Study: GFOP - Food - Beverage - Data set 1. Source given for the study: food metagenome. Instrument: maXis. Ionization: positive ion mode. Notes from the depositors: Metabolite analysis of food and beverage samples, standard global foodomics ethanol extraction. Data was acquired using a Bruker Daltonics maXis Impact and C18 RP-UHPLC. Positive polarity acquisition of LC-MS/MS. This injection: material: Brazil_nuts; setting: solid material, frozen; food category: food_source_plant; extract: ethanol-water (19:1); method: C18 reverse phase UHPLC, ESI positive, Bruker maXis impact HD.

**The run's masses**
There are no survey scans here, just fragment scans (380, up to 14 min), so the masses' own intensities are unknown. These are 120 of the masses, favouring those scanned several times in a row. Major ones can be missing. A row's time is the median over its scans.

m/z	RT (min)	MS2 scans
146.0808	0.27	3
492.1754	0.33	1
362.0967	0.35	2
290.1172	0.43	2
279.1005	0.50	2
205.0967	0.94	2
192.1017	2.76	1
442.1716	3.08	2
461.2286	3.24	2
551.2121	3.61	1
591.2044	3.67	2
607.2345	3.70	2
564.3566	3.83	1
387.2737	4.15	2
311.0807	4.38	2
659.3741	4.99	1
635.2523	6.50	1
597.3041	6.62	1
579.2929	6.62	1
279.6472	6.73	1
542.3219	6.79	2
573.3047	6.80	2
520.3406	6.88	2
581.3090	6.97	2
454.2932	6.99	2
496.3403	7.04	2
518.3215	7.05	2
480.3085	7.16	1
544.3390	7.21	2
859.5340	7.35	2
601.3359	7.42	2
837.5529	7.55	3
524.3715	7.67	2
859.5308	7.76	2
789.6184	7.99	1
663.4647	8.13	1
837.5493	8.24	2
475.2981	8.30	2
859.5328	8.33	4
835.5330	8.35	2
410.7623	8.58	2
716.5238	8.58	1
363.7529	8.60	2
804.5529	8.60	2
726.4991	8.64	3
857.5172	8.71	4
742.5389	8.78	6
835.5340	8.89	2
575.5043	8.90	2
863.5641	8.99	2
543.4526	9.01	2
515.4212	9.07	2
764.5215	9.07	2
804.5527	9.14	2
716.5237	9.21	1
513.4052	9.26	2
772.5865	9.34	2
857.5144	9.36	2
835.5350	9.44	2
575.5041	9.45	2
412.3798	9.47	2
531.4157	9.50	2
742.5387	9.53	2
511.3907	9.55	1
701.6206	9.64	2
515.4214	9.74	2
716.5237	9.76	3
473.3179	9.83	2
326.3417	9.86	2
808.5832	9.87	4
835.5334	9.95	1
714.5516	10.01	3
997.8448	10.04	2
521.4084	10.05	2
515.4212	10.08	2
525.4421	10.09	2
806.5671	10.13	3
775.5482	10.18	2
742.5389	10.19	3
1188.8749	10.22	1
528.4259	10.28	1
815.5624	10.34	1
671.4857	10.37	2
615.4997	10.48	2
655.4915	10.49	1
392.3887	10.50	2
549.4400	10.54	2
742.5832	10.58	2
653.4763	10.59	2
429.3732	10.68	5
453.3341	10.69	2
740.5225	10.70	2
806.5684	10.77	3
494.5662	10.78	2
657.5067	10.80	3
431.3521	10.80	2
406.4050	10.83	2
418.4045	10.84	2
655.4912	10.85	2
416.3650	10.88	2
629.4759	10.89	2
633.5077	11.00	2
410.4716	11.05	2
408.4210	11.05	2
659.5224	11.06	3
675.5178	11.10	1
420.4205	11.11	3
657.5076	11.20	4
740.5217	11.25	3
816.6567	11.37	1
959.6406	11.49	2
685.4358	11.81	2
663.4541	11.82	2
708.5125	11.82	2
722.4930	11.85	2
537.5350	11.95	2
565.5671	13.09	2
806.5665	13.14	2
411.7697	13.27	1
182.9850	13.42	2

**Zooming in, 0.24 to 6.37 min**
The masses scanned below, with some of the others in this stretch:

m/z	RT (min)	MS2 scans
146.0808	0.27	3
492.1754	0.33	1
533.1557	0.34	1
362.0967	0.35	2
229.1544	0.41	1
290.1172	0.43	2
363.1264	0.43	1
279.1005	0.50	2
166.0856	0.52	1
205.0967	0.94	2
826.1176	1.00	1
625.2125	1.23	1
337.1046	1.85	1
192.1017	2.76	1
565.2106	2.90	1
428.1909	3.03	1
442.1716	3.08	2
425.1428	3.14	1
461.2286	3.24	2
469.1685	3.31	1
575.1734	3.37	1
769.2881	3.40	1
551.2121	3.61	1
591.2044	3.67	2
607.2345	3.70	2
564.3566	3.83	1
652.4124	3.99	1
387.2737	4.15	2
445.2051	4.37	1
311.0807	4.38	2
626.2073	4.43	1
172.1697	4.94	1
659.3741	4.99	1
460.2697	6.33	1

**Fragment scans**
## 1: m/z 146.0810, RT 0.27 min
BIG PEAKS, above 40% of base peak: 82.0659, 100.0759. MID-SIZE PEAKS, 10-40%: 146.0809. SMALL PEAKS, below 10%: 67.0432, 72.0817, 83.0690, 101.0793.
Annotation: Ion C6H12NO3+, likely [M+H]+ of C6H11NO3; structure open. Confidence 0.90. Class: Carboxylic acids and derivatives. This scan alone may not settle the call.
Assigned peaks:
146.0809 = C6H12NO3+ (precursor)
100.0759 = C5H10NO+ loss of CH2O2
82.0659 = C5H8N+ loss of CH2O2 + H2O
Candidates for C6H11NO3 [M+H]+, with the chance of each:
CN1CC(O)CC1C(=O)O, p=24%
O=C(O)C1CCC(O)CN1, p=7%
something else, p=69%

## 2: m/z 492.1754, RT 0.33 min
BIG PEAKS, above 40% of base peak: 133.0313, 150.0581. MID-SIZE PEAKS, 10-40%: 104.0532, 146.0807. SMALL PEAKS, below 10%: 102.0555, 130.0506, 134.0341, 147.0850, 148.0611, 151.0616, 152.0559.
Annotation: Small ions: 146.0807 C6H12NO3+, 102.0555 C4H8NO2+. No formula scored well. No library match.

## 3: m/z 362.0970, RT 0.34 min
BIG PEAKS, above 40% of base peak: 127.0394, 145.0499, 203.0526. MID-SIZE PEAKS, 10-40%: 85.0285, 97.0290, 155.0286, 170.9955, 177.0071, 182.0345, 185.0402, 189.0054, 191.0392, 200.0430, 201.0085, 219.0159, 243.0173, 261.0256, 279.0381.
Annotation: Precursor loses C6H10O5 to 200.0430, C6H12O6 to 182.0345. Small ions: 127.0394 C6H7O3+, 97.0290 C5H5O2+, 85.0285 C4H5O2+. No formula scored well. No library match.

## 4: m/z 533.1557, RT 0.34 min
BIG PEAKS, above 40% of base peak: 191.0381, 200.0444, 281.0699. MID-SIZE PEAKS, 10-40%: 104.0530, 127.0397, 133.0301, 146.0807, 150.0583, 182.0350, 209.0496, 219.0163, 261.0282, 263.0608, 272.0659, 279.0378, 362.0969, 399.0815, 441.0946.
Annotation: Precursor loses C12H20O10 to 209.0496. Small ions: 146.0807 C6H12NO3+, 127.0397 C6H7O3+. Tentative formulas, best first: C20H29N4O11S+ 0.10. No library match.

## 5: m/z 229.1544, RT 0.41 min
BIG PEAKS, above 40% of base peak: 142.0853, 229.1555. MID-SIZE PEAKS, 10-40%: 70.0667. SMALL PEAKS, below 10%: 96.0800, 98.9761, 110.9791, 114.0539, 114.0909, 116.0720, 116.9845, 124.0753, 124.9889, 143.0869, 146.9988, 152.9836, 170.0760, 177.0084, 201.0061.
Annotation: Composition C11H21N2O3+; not identified further. This scan alone may not settle the call. Confidence 0.97.
Assigned peaks:
229.1555 = C11H21N2O3+ (precursor)
142.0853 = C7H12NO2+ loss of C4H9NO
124.0753 = C7H10NO+
114.0909 = C6H12NO+
114.0539 = C5H8NO2+
96.0800 = C6H10N+

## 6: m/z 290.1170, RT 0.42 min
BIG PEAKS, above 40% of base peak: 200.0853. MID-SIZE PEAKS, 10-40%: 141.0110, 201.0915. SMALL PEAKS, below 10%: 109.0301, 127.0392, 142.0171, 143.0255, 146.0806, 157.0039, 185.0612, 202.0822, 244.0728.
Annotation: Small ions: 146.0806 C6H12NO3+, 127.0392 C6H7O3+. Tentative formulas, best first: C11H20N3O4S+ 0.49. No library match.

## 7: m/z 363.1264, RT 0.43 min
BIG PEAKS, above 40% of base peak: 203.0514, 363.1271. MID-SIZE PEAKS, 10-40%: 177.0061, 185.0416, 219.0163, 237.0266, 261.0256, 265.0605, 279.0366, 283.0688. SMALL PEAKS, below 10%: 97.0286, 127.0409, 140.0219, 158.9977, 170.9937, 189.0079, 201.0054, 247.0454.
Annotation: Ion formula probably C13H24NaO10+.

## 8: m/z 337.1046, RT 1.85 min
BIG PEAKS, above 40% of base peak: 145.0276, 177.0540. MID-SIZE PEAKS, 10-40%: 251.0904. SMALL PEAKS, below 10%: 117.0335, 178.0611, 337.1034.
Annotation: [M+Na]+ of C18H18O5; a weak lead is p-Hydroxyphenethyl trans-ferulate, COc1cc(C=CC(=O)OCCc2ccc(O)cc2)ccc1O or something close to it. Confidence 0.64.
Assigned peaks:
337.1034 = C18H18NaO5+ (precursor)
251.0904 = C13H15O5+ loss of C5H3Na
177.0540 = C10H9O3+
145.0276 = C9H5O2+
117.0335 = C8H5O+
Candidates for C18H18O5 [M+Na]+, with the chance of each:
p-Hydroxyphenethyl trans-ferulate, COc1cc(C=CC(=O)OCCc2ccc(O)cc2)ccc1O, p=39%
COc1cc(C=CC(=O)OCCOc2ccccc2)ccc1O, p=6%
COc1cc(C=CC(=O)OCCc2cccc(O)c2)ccc1O, p=4%
something else, p=51%

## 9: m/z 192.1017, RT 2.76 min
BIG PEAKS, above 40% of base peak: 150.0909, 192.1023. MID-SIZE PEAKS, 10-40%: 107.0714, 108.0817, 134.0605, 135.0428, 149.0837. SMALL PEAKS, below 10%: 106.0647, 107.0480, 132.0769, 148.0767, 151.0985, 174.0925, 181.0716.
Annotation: Composition C11H14NO2+; not identified further. Confidence 0.98. Class: Pyridines and derivatives. This scan alone may not settle the call.
Assigned peaks:
192.1023 = C11H14NO2+ (precursor)
150.0909 = C9H12NO+ loss of C2H2O
149.0837 = C9H11NO+•
135.0428 = C8H7O2+ loss of C3H7N
134.0605 = C8H8NO+ loss of C3H6O
107.0480 = C7H7O+ loss of C4H7NO
106.0647 = C7H8N+ loss of C4H6O2

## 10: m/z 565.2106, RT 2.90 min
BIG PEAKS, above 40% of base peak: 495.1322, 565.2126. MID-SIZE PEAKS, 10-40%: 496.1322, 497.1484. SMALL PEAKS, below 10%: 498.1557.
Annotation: Composition C22H38NaO15+; not identified further. Confidence 0.93.
Assigned peaks:
565.2126 = C22H38NaO15+ (precursor)
495.1322 = C17H28NaO15+ loss of C5H10

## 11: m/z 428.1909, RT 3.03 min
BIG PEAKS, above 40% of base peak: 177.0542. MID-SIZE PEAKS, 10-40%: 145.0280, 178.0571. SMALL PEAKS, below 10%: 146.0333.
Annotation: Composition C20H30NO9+; not identified further. Confidence 0.94.
Assigned peaks:
177.0542 = C10H9O3+
145.0280 = C9H5O2+

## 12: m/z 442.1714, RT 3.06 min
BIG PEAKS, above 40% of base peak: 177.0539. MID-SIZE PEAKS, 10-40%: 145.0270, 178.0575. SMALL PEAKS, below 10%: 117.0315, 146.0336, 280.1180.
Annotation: Ion formula probably C20H28NO10+. Confidence 0.87.
Assigned peaks:
177.0539 = C10H9O3+

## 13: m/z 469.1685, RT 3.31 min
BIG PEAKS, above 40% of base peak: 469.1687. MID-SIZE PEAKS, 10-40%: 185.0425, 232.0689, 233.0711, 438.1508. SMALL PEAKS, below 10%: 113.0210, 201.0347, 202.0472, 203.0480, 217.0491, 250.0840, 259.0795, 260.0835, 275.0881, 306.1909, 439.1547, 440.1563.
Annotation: [M+Na]+ of C20H30O11; a weak lead is COc1cc(C=CCO)cc(OC)c1OC(CO)COC1OC(CO)C(O)C(O)C1O or something close to it. Confidence 0.64. Class: Organooxygen compounds.
Assigned peaks:
469.1687 = C20H30NaO11+ (precursor)
439.1547 = C19H28NaO10+ loss of CH2O
438.1508 = C19H27NaO10+•
275.0881 = C13H16NaO5+
232.0689 = C11H13NaO4+•
217.0491 = C12H9O4+
185.0425 = C6H10NaO5+
113.0210 = C3H6NaO3+

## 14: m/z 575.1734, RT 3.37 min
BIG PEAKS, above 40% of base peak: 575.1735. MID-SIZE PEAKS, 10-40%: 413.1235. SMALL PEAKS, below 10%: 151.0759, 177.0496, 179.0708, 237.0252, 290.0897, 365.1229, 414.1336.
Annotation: Ion C26H32NaO13+, likely [M+Na]+ of C26H32O13; structure open. This scan alone may not settle the call. Confidence 0.85.
Assigned peaks:
575.1735 = C26H32NaO13+ (precursor)
365.1229 = C18H21O8+
290.0897 = C17H15NaO3+•
179.0708 = C10H11O3+
151.0759 = C9H11O2+

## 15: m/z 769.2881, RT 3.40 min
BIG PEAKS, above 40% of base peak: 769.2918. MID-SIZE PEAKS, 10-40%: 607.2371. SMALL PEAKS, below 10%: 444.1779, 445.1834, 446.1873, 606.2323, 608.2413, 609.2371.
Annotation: Ion C34H50NaO18+, likely [M+Na]+ of C34H50O18; structure open. Confidence 0.72.
Assigned peaks:
769.2918 = C34H50NaO18+ (precursor)
445.1834 = C22H30NaO8+

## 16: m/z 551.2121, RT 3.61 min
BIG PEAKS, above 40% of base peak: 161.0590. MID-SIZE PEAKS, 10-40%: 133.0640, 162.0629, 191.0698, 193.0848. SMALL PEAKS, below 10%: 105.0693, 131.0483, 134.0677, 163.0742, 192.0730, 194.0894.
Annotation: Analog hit: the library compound | COc1ccc(C(OC2OC(CO)C(O)C(O)C2O)C(CO)Oc2ccc(C=CCO)cc2OC)cc1O | [M+H-H2O]+ | delta +30.0106 | +CH2O. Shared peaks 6, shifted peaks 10. That gives C27H35O12+.
Assigned peaks:
193.0848 = C11H13O3+
191.0698 = C11H11O3+
163.0742 = C10H11O2+
161.0590 = C10H9O2+
133.0640 = C9H9O+
131.0483 = C9H7O+
105.0693 = C8H9+

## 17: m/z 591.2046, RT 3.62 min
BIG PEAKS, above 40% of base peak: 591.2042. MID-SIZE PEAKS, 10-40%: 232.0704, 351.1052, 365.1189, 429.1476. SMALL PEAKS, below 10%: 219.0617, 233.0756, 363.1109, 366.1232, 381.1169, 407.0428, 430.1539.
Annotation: [M+Na]+ of C27H36O13; a weak lead is Citrusin B, COc1cc(C(O)C(CO)Oc2c(OC)cc(C=CCO)cc2OC)ccc1OC1OC(CO)C(O)C(O)C1O or something close to it. Confidence 0.60. Class: Lignan glycosides.
Assigned peaks:
591.2042 = C27H36NaO13+ (precursor)
365.1189 = C16H22NaO8+
363.1109 = C11H23O13+
232.0704 = C11H13NaO4+•
219.0617 = C10H12NaO4+

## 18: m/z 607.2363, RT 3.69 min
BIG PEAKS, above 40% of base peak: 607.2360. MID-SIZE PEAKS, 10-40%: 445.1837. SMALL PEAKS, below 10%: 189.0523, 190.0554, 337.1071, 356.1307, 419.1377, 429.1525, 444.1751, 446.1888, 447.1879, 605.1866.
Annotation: [M+Na]+ of C28H40O13; a weak lead is COc1cc(CC(CO)C(CO)Cc2cc(OC)c(OC3OC(CO)C(O)C(O)C3O)c(OC)c2)cc(OC)c1O or something close to it. Confidence 0.51. Class: Lignan glycosides.
Assigned peaks:
607.2360 = C28H40NaO13+ (precursor)
444.1751 = C22H29NaO8+•
189.0523 = C9H10NaO3+
Candidates for C28H40O13 [M+Na]+, with the chance of each:
COc1cc(CC(CO)C(CO)Cc2cc(OC)c(OC3OC(CO)C(O)C(O)C3O)c(OC)c2)cc(OC)c1O, p=41%
COc1cc(CC(CO)C(COC2OC(CO)C(O)C(O)C2O)Cc2cc(OC)c(O)c(OC)c2)cc(OC)c1O, p=18%
COCC(Cc1cc(OC)c(O)c(OC)c1)C(COC1OC(CO)C(O)C(O)C1O)Cc1cc(O)c(O)c(OC)c1, p=3%
something else, p=38%

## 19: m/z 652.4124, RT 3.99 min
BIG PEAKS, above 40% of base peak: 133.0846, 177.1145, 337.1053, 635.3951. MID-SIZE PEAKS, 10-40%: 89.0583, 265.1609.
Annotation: Composition C28H62NO15+; not identified further. This scan alone may not settle the call.

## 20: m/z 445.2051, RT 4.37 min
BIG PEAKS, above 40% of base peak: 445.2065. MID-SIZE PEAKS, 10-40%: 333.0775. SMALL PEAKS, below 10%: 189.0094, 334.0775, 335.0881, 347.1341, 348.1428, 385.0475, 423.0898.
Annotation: [M+Na]+ of C19H34O10; a weak lead is 1-Octen-3-yl primeveroside, C=CC(CCCCC)OC1OC(COC2OCC(O)C(O)C2O)C(O)C(O)C1O or something close to it. Confidence 0.60. Class: Fatty Acyls.
Assigned peaks:
445.2065 = C19H34NaO10+ (precursor)
348.1428 = C15H24O9+•
347.1341 = C15H23O9+
333.0775 = C11H18NaO10+
Candidates for C19H34O10 [M+Na]+, with the chance of each:
1-Octen-3-yl primeveroside, C=CC(CCCCC)OC1OC(COC2OCC(O)C(O)C2O)C(O)C(O)C1O, p=32%
something else, p=68%

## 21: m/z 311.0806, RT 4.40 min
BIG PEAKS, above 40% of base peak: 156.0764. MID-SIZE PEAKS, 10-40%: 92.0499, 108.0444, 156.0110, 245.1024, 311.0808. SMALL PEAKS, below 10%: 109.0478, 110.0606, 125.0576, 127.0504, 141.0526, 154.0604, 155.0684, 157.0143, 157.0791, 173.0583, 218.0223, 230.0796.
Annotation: Likely Sulfadimethoxine, COc1cc(NS(=O)(=O)c2ccc(N)cc2)nc(OC)n1 (C12H14N4O4S, [M+H]+). Confidence 0.79. Class: Benzene and substituted derivatives.
Assigned peaks:
311.0808 = C12H15N4O4S+ (precursor)
245.1024 = C12H13N4O2+ loss of H2O2S
218.0223 = C6H8N3O4S+ (*S(=O)(=O)Nc1cc(OC)nc(OC)n1)
156.0764 = C6H10N3O2+ (*Nc1cc(OC)nc(OC)n1)
156.0110 = C6H6NO2S+ (*S(=O)(=O)c1ccc(N)cc1)
154.0604 = C6H8N3O2+ (*Nc1cc(OC)nc(OC)n1)
108.0444 = C6H6NO+
92.0499 = C6H6N+ (*c1ccc(N)cc1)
Candidates for C12H14N4O4S [M+H]+, with the chance of each:
Sulfadimethoxine, COc1cc(NS(=O)(=O)c2ccc(N)cc2)nc(OC)n1, p=79%
sulphamoprine, COc1cc(OC)nc(NS(=O)(=O)c2ccc(N)cc2)n1, p=9%
Sulfadoxine, COc1ncnc(NS(=O)(=O)c2ccc(N)cc2)c1OC, p=5%
something else, p=7%

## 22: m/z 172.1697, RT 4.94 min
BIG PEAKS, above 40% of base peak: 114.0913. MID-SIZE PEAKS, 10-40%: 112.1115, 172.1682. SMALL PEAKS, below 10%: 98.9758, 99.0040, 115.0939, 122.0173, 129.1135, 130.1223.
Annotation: Ion C10H22NO+, likely [M+H]+ of C10H21NO; structure open. Confidence 0.97.
Assigned peaks:
172.1682 = C10H22NO+ (precursor)
130.1223 = C7H16NO+ loss of C3H6
114.0913 = C6H12NO+ loss of C4H10
112.1115 = C7H14N+ loss of C3H8O
Candidates for C10H21NO [M+H]+, with the chance of each:
WS-23, CNC(=O)C(C)(C(C)C)C(C)C, p=44%
something else, p=56%

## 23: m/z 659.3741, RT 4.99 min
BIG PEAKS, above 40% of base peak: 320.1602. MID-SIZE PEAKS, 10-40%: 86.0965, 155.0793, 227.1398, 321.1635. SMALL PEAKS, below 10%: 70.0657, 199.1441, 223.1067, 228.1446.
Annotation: Small ions: 86.0965 C5H12N+, 70.0657 C4H8N+. Often a marker: 86.0965 (leucine or isoleucine immonium); isomers are possible. No formula scored well. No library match.

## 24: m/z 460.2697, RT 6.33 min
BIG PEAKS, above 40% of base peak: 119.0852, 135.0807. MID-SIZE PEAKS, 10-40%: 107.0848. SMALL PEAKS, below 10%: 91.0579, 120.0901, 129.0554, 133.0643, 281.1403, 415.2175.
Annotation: Small ions: 135.0807 C9H11O+, 119.0852 C9H11+, 107.0848 C8H11+. No formula scored well. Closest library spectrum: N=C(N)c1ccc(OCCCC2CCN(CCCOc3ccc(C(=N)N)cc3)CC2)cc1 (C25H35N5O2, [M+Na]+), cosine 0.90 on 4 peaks; too weak to name it.

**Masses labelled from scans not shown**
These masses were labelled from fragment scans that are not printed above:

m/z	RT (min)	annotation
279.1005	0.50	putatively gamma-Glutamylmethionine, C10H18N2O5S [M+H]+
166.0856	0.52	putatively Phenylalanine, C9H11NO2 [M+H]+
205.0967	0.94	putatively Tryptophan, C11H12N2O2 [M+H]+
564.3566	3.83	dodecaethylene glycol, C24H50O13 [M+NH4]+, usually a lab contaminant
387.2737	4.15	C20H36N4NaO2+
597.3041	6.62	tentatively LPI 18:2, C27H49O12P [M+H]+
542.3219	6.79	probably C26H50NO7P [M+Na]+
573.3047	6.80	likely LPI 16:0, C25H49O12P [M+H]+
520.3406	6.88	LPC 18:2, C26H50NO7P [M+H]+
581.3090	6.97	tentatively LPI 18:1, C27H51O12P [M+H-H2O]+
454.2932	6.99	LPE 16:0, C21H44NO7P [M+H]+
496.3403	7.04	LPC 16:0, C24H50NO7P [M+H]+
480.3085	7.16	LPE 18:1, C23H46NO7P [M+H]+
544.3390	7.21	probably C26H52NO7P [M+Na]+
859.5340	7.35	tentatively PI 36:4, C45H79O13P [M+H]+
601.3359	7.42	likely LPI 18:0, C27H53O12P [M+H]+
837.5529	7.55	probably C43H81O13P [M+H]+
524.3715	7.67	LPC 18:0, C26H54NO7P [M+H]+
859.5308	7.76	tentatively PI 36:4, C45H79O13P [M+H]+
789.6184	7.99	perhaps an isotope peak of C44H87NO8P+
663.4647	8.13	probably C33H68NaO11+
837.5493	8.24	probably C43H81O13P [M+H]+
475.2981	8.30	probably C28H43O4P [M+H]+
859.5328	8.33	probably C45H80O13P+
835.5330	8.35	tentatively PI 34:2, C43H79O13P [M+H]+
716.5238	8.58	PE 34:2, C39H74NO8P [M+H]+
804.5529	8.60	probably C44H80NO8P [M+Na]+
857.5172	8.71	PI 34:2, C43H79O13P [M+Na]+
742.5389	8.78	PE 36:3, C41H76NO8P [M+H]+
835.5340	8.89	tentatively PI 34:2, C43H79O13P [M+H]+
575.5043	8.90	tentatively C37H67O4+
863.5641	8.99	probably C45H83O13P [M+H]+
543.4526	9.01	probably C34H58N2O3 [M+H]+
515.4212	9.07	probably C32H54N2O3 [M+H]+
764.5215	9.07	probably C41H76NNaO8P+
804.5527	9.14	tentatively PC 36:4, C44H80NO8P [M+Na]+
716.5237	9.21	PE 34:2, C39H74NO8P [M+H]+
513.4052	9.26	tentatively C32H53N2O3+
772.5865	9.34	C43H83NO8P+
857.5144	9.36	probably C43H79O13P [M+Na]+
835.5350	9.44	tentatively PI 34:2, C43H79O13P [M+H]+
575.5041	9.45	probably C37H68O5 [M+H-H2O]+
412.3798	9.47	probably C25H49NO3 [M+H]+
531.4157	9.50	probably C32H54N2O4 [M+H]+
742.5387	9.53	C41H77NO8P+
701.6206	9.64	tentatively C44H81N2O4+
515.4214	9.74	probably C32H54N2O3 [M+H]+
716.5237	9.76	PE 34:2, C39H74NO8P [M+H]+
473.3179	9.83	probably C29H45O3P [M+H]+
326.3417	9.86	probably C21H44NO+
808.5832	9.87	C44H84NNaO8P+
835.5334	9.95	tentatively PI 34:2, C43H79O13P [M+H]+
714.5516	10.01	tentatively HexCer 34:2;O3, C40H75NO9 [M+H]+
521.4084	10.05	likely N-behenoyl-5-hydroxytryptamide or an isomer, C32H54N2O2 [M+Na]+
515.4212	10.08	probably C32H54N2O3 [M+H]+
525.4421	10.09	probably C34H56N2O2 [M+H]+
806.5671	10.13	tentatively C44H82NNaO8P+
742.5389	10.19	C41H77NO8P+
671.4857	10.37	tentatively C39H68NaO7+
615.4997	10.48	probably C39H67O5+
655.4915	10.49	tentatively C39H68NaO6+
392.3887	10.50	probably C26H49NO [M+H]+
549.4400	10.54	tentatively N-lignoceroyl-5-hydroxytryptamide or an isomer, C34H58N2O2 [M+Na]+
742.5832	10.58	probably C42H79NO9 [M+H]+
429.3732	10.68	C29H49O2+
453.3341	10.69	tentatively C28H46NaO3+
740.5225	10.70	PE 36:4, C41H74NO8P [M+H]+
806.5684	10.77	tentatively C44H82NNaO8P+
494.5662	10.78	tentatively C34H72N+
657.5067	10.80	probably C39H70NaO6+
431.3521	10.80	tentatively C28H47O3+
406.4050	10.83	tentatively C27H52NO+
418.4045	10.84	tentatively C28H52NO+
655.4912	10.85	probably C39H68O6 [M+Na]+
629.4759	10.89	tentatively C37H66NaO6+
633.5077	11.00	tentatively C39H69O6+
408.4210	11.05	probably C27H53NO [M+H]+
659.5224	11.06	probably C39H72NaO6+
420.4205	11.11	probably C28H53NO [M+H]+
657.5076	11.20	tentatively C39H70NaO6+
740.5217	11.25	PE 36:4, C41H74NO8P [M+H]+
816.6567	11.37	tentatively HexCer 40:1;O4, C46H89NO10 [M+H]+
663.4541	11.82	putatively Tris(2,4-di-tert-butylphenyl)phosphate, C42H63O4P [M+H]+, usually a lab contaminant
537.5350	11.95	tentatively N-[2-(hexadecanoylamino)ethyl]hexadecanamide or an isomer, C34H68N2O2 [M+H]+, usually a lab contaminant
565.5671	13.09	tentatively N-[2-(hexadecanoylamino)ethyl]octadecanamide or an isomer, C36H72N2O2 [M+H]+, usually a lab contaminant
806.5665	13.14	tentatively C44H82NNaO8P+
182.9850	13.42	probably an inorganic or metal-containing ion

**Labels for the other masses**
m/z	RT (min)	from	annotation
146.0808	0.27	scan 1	probably C6H11NO3 [M+H]+
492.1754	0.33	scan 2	unknown
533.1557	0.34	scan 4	unknown
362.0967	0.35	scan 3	unknown
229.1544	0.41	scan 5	probably C11H21N2O3+
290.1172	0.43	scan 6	unknown
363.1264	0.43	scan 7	tentatively C13H24NaO10+
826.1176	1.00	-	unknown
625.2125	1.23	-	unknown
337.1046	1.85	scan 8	tentatively p-Hydroxyphenethyl trans-ferulate or an isomer, C18H18O5 [M+Na]+
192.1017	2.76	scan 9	probably C11H14NO2+
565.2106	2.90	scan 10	C22H38NaO15+
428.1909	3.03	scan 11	C20H30NO9+
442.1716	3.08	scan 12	tentatively C20H28NO10+
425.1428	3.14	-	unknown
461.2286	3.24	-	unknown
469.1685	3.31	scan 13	tentatively COc1cc(C=CCO)cc(OC)c1OC(CO)COC1OC(CO)C(O)C(O)C1O or an isomer, C20H30O11 [M+Na]+
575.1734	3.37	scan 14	probably C26H32O13 [M+Na]+
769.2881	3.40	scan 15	probably C34H50O18 [M+Na]+
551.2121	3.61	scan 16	C27H35O12+
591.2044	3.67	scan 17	tentatively Citrusin B or an isomer, C27H36O13 [M+Na]+
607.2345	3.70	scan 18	tentatively COc1cc(CC(CO)C(CO)Cc2cc(OC)c(OC3OC(CO)C(O)C(O)C3O)c(OC)c2)cc(OC)c1O or an isomer, C28H40O13 [M+Na]+
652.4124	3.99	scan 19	probably C28H62NO15+
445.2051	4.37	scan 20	tentatively 1-Octen-3-yl primeveroside or an isomer, C19H34O10 [M+Na]+
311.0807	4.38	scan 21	likely Sulfadimethoxine, C12H14N4O4S [M+H]+, often an added standard
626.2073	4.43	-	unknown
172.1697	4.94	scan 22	probably C10H21NO [M+H]+
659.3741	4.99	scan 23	unknown
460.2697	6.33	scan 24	unknown
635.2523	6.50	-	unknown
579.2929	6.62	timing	probably [M+H-H2O]+ of the molecule that gives 597.3041 (tentatively LPI 18:2)
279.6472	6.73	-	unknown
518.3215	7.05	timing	probably [M+Na]+ of the molecule that gives 496.3403 (LPC 16:0)
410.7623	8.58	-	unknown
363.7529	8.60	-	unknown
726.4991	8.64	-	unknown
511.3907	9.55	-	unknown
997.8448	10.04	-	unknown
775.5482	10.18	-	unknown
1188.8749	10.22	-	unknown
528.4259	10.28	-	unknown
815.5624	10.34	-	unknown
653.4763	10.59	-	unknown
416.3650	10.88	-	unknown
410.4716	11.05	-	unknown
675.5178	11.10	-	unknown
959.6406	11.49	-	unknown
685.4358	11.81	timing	probably [M+Na]+ of the molecule that gives 663.4541 (putatively Tris(2,4-di-tert-butylphenyl)phosphate), usually a lab contaminant
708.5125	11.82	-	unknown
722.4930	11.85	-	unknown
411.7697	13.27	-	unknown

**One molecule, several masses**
- At 6.62 min, 2 masses probably come from one molecule, tentatively LPI 18:2 (C27H49O12P): 597.3041 [M+H]+ and 579.2929 [M+H-H2O]+.
- At 7.04 min, 2 masses probably come from one molecule, LPC 16:0 (C24H50NO7P): 496.3403 [M+H]+ and 518.3215 [M+Na]+.
- At 11.82 min, 2 masses probably come from one molecule, putatively Tris(2,4-di-tert-butylphenyl)phosphate (C42H63O4P), usually a lab contaminant: 663.4541 [M+H]+ and 685.4358 [M+Na]+.